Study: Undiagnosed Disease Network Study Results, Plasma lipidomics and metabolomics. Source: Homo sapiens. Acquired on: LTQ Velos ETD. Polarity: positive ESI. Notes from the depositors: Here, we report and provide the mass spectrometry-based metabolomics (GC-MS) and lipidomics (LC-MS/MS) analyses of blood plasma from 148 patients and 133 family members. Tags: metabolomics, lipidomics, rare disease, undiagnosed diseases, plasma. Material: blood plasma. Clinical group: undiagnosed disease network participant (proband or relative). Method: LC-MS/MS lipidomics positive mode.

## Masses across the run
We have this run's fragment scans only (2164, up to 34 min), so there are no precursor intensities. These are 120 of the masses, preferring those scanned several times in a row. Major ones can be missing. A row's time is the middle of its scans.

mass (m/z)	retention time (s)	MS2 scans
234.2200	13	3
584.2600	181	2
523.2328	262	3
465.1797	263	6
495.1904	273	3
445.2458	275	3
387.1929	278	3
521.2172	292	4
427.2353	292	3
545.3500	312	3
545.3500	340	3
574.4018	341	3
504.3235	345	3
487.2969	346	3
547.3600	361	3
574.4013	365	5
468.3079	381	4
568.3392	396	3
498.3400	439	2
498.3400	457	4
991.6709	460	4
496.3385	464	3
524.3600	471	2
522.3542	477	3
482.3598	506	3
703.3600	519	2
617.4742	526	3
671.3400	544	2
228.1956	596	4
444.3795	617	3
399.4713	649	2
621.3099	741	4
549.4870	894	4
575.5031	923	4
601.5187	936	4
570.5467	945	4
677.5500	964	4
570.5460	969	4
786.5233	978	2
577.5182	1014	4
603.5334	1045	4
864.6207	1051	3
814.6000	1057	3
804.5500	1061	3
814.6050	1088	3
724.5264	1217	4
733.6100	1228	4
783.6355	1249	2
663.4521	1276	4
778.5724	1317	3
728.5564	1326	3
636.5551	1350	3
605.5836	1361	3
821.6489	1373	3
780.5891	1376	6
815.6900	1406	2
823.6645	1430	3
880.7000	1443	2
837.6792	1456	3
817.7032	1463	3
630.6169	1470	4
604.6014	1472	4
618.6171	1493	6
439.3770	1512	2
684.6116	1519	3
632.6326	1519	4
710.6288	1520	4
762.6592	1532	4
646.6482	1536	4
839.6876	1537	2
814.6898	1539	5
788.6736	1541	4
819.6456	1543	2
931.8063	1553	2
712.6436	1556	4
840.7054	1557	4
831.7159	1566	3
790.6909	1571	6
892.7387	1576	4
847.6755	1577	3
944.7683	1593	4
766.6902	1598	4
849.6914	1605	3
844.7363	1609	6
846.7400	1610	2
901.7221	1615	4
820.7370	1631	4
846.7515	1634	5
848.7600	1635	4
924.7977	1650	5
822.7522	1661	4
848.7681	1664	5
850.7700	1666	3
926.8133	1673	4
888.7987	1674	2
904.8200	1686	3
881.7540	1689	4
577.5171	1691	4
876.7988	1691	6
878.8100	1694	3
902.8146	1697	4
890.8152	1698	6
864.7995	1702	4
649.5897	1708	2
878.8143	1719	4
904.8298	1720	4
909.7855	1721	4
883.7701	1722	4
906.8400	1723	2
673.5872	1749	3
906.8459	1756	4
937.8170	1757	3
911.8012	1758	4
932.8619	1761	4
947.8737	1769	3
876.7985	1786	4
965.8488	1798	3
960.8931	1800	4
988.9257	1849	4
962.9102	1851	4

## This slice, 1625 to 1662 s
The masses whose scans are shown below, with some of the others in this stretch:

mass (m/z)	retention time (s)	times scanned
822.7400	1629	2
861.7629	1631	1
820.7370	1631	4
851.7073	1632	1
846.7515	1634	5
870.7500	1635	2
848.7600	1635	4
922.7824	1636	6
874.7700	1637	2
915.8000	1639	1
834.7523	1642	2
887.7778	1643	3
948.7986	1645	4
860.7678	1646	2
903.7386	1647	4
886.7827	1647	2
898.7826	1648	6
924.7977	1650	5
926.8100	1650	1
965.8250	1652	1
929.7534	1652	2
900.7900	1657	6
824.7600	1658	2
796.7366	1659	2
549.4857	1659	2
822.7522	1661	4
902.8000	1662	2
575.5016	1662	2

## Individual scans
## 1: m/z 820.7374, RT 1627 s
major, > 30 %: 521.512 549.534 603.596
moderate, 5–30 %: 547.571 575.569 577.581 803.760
Ion formula probably C51H98NO6+.

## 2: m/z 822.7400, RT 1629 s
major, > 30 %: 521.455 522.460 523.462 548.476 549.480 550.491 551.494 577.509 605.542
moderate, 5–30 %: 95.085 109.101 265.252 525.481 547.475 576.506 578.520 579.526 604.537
By mass alone: 109.101 C8H13+, 95.085 C7H11+.

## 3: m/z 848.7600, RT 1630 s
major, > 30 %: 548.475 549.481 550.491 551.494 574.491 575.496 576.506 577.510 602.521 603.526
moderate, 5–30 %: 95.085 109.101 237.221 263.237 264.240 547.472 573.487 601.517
The ion is C53H100NO6+. The selected precursor is its M+2 isotope peak.

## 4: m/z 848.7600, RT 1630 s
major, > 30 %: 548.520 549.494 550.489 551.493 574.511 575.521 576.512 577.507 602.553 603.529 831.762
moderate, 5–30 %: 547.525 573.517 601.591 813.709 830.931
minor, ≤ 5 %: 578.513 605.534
The ion is C53H100NO6+. The selected precursor is its M+2 isotope peak.

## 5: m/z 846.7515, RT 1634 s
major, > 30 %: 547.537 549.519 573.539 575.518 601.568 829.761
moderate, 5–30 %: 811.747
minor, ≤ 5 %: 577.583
Ion formula probably C53H100NO6+. This scan alone may not settle the call. Some main peaks are unassigned, so the spectrum may be mixed.

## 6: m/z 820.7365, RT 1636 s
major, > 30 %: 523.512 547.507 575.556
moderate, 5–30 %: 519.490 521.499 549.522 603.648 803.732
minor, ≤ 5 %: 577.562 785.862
Ion formula probably C51H98NO6+. This scan alone may not settle the call.

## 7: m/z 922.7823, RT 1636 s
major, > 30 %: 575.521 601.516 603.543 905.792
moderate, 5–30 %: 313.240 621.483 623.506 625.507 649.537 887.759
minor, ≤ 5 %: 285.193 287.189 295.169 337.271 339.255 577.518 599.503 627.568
The ion is C59H104NO6+.

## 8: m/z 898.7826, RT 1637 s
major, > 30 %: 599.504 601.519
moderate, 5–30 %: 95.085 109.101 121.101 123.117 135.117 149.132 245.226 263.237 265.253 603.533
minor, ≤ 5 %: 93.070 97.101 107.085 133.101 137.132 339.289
triacylglycerol; TG 54:5; C57H100O6; [M+NH4]+.
Peaks: 93.070 C7H9+ | 95.085 C7H11+ | 97.101 C7H13+ | 107.085 C8H11+ | 109.101 C8H13+ | 121.101 C9H13+ | 123.117 C9H15+ | 133.101 C10H13+ | 135.117 C10H15+ | 137.132 C10H17+ | 149.132 C11H17+ | 245.226 C18H29+ | 263.237 C18H31O+ | 265.253 C18H33O+ | 339.289 C21H39O3+ | 599.504 C39H67O4+ | 601.519 C39H69O4+ | 603.533 C39H71O4+

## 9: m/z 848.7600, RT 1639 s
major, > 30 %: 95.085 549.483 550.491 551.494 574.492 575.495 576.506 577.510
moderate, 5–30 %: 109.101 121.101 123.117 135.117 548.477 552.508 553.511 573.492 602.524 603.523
The ion is C53H100NO6+. The selected precursor is its M+2 isotope peak.

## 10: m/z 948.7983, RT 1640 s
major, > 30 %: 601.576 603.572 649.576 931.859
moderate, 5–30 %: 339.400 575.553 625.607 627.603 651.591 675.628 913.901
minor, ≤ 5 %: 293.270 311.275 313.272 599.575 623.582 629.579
Ion C61H106NO6+, likely [M+NH4]+ of C61H102O6; structure open. Class: Glycerolipids.
Peaks: 575.553 C42H71+ | 601.576 C37H77O5+ | 603.572 C40H75O3+ | 649.576 C41H77O5+ | 651.591 C41H79O5+ | 675.628 C44H83O4+

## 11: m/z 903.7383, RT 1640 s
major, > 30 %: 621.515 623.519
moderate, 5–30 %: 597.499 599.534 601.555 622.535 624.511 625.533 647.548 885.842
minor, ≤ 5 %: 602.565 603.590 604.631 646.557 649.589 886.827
Elutes with scan 8, and together they fit one molecule, C57H100O6, as [M+NH4]+ there and [M+Na]+ here. That would make the ion C57H100NaO6+.
Peaks: 597.499 C41H66NaO+ | 601.555 C40H73O3+ | 623.519 C36H72NaO6+ | 625.533 C43H70NaO+

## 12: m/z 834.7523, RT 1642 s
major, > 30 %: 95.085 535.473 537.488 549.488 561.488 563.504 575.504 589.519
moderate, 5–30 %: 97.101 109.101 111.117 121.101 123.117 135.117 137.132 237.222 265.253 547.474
Level 3: TG 49:2 | C52H96O6 | [M+NH4]+.
Peaks: 95.085 C7H11+ | 97.101 C7H13+ | 109.101 C8H13+ | 111.117 C8H15+ | 121.101 C9H13+ | 123.117 C9H15+ | 135.117 C10H15+ | 137.132 C10H17+ | 237.222 C16H29O+ | 265.253 C18H33O+ | 535.473 C34H63O4+ | 537.488 C34H65O4+ | 547.474 C35H63O4+ | 549.488 C35H65O4+ | 561.488 C36H65O4+ | 563.504 C36H67O4+ | 575.504 C37H67O4+ | 589.519 C38H69O4+

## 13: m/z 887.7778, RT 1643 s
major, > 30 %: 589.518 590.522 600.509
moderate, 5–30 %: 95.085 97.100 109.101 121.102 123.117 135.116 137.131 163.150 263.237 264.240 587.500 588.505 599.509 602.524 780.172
Ion formula probably C55H103N2O6+. Another ion of the same compound would help confirm this.
Peaks: 95.085 C7H11+ | 109.101 C8H13+ | 121.102 C9H13+ | 123.117 C9H15+ | 135.116 C10H15+ | 137.131 C10H17+ | 263.237 C18H31O+ | 587.500 C33H67N2O6+ | 589.518 C38H69O4+

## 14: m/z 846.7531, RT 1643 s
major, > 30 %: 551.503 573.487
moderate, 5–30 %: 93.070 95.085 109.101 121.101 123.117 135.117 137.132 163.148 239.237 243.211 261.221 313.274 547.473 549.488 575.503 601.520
Level 3: TG 50:3 | C53H96O6 | [M+NH4]+.
Peaks: 93.070 C7H9+ | 95.085 C7H11+ | 109.101 C8H13+ | 121.101 C9H13+ | 123.117 C9H15+ | 135.117 C10H15+ | 137.132 C10H17+ | 163.148 C12H19+ | 239.237 C16H31O+ | 243.211 C18H27+ | 261.221 C18H29O+ | 313.274 C19H37O3+ | 547.473 C35H63O4+ | 549.488 C35H65O4+ | 551.503 C35H67O4+ | 573.487 C37H65O4+ | 575.503 C37H67O4+ | 601.520 C39H69O4+

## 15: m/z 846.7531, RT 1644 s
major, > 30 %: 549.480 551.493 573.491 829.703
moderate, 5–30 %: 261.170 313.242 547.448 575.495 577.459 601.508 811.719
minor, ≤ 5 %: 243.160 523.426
The ion is C53H100NO6+.

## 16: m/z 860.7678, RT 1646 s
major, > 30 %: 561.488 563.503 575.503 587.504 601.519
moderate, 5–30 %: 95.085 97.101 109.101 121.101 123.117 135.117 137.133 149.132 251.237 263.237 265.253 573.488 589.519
Level 3: TG 51:3 | C54H98O6 | [M+NH4]+. Only the total of carbons and double bonds is known.
Peaks: 95.085 C7H11+ | 97.101 C7H13+ | 109.101 C8H13+ | 121.101 C9H13+ | 123.117 C9H15+ | 135.117 C10H15+ | 137.133 C10H17+ | 149.132 C11H17+ | 251.237 C17H31O+ | 263.237 C18H31O+ | 265.253 C18H33O+ | 561.488 C36H65O4+ | 563.503 C36H67O4+ | 573.488 C37H65O4+ | 575.503 C37H67O4+ | 587.504 C38H67O4+ | 589.519 C38H69O4+ | 601.519 C39H69O4+

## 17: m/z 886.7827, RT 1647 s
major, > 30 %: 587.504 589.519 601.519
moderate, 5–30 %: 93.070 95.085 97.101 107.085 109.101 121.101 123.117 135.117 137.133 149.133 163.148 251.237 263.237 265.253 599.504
Level 3: TG 53:4 | C56H100O6 | [M+NH4]+. Only the total of carbons and double bonds is known.
Peaks: 93.070 C7H9+ | 95.085 C7H11+ | 97.101 C7H13+ | 107.085 C8H11+ | 109.101 C8H13+ | 121.101 C9H13+ | 123.117 C9H15+ | 135.117 C10H15+ | 137.133 C10H17+ | 149.133 C11H17+ | 163.148 C12H19+ | 251.237 C17H31O+ | 263.237 C18H31O+ | 265.253 C18H33O+ | 587.504 C38H67O4+ | 589.519 C38H69O4+ | 599.504 C39H67O4+ | 601.519 C39H69O4+

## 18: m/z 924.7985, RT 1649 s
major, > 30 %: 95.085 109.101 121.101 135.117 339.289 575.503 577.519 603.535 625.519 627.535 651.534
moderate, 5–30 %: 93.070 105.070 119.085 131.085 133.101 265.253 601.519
Lipid: TG 56:6 (C59H102O6, [M+NH4]+).
Peaks: 93.070 C7H9+ | 95.085 C7H11+ | 105.070 C8H9+ | 109.101 C8H13+ | 119.085 C9H11+ | 121.101 C9H13+ | 131.085 C10H11+ | 133.101 C10H13+ | 135.117 C10H15+ | 265.253 C18H33O+ | 339.289 C21H39O3+ | 575.503 C37H67O4+ | 577.519 C37H69O4+ | 601.519 C39H69O4+ | 603.535 C39H71O4+ | 625.519 C41H69O4+ | 627.535 C41H71O4+ | 651.534 C43H71O4+

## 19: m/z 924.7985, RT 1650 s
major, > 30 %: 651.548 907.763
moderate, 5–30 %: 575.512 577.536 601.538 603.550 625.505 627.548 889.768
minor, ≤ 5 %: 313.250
The ion is C59H106NO6+.

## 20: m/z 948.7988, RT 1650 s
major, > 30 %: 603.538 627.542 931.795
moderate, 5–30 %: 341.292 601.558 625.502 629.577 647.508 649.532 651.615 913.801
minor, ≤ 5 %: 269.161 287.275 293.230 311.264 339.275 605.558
The ion is C61H106NO6+. Class: Glycerolipids.
Peaks: 603.538 C42H69NO+• | 931.795 C61H105NO5+•

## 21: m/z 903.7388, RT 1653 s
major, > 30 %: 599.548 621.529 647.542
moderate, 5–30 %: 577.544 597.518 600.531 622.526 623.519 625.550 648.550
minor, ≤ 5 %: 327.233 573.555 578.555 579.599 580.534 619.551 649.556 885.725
This mass peaks at the same time as that of scan 8, and together they fit one molecule, C57H100O6, as [M+NH4]+ there and [M+Na]+ here. That would make the ion C57H100NaO6+.

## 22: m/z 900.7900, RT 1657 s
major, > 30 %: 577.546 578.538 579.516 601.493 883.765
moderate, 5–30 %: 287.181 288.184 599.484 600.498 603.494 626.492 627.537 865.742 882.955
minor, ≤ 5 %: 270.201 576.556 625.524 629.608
Ion formula probably C57H104NO6+. The selected precursor is its M+2 isotope peak.

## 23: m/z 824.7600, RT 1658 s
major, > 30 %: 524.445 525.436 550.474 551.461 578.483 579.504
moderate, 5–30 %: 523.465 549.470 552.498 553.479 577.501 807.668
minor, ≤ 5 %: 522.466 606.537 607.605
Ion formula probably C51H100NO6+. The selected precursor is its M+2 isotope peak.

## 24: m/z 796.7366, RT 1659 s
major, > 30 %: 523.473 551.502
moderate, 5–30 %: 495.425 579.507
Ion C49H98NO6+, likely [M+NH4]+ of C49H94O6; structure open.
Peaks: 523.473 C33H63O4+ | 551.502 C35H67O4+

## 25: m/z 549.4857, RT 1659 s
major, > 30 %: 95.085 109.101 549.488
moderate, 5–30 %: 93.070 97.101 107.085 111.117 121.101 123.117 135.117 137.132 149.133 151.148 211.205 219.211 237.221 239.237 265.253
The ion is C35H65O4+.
Peaks: 93.070 C7H9+ | 95.085 C7H11+ | 97.101 C7H13+ | 107.085 C8H11+ | 109.101 C8H13+ | 111.117 C8H15+ | 121.101 C9H13+ | 123.117 C9H15+ | 135.117 C10H15+ | 137.132 C10H17+ | 149.133 C11H17+ | 151.148 C11H19+ | 211.205 C14H27O+ | 219.211 C16H27+ | 237.221 C16H29O+ | 239.237 C16H31O+ | 265.253 C18H33O+ | 549.488 C35H65O4+ (precursor)

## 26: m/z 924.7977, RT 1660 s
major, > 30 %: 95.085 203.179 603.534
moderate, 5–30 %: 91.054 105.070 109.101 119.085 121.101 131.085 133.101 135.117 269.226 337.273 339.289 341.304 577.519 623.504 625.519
Level 3: TG 56:6 | C59H102O6 | [M+NH4]+.
Peaks: 91.054 C7H7+ | 95.085 C7H11+ | 105.070 C8H9+ | 109.101 C8H13+ | 119.085 C9H11+ | 121.101 C9H13+ | 131.085 C10H11+ | 133.101 C10H13+ | 135.117 C10H15+ | 203.179 C15H23+ | 269.226 C20H29+ | 337.273 C21H37O3+ | 339.289 C21H39O3+ | 341.304 C21H41O3+ | 577.519 C37H69O4+ | 603.534 C39H71O4+ | 623.504 C41H67O4+ | 625.519 C41H69O4+

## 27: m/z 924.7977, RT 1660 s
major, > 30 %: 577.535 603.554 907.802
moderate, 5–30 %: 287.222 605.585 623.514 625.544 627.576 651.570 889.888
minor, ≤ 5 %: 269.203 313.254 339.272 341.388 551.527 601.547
Ion formula probably C59H106NO6+.
Peaks: 287.222 C16H31O4+ | 577.535 C41H69O+ | 603.554 C36H75O6+ | 605.585 C40H77O3+ | 625.544 C41H71NO3+• | 651.570 C44H75O3+ | 907.802 C59H105NO5+•

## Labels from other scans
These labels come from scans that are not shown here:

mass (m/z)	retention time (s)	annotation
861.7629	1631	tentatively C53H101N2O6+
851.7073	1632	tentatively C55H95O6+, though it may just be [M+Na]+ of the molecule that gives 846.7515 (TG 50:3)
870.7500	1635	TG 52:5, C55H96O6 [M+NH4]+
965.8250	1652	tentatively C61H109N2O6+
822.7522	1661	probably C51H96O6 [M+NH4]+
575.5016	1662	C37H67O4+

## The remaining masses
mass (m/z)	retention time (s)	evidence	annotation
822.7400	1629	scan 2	unassigned
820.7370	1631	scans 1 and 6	tentatively C51H98NO6+
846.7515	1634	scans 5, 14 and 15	TG 50:3, C53H96O6 [M+NH4]+
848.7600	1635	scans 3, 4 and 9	perhaps an isotope peak of C53H100NO6+
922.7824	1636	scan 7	probably C59H104NO6+
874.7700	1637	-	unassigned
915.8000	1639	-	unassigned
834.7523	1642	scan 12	TG 49:2, C52H96O6 [M+NH4]+
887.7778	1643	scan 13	tentatively C55H103N2O6+
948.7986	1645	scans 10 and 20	probably C61H102O6 [M+NH4]+
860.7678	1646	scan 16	TG 51:3, C54H98O6 [M+NH4]+
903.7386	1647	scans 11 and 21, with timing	probably [M+Na]+ of the molecule that gives 898.7826 (TG 54:5)
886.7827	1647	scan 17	TG 53:4, C56H100O6 [M+NH4]+
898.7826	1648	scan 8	TG 54:5, C57H100O6 [M+NH4]+
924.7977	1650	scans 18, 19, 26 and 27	TG 56:6, C59H102O6 [M+NH4]+
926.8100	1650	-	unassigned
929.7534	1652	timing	probably [M+Na]+ of the molecule that gives 924.7977 (TG 56:6)
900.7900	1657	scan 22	perhaps an isotope peak of C57H104NO6+
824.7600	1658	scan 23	perhaps an isotope peak of C51H100NO6+
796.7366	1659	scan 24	probably C49H94O6 [M+NH4]+
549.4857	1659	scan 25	C35H65O4+
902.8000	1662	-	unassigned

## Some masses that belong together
- At 1648 s, 2 masses probably come from one molecule, TG 54:5 (C57H100O6): 898.7826 [M+NH4]+ and 903.7386 [M+Na]+.
- At 1650 s, 2 masses probably come from one molecule, TG 56:6 (C59H102O6): 924.7977 [M+NH4]+ and 929.7534 [M+Na]+.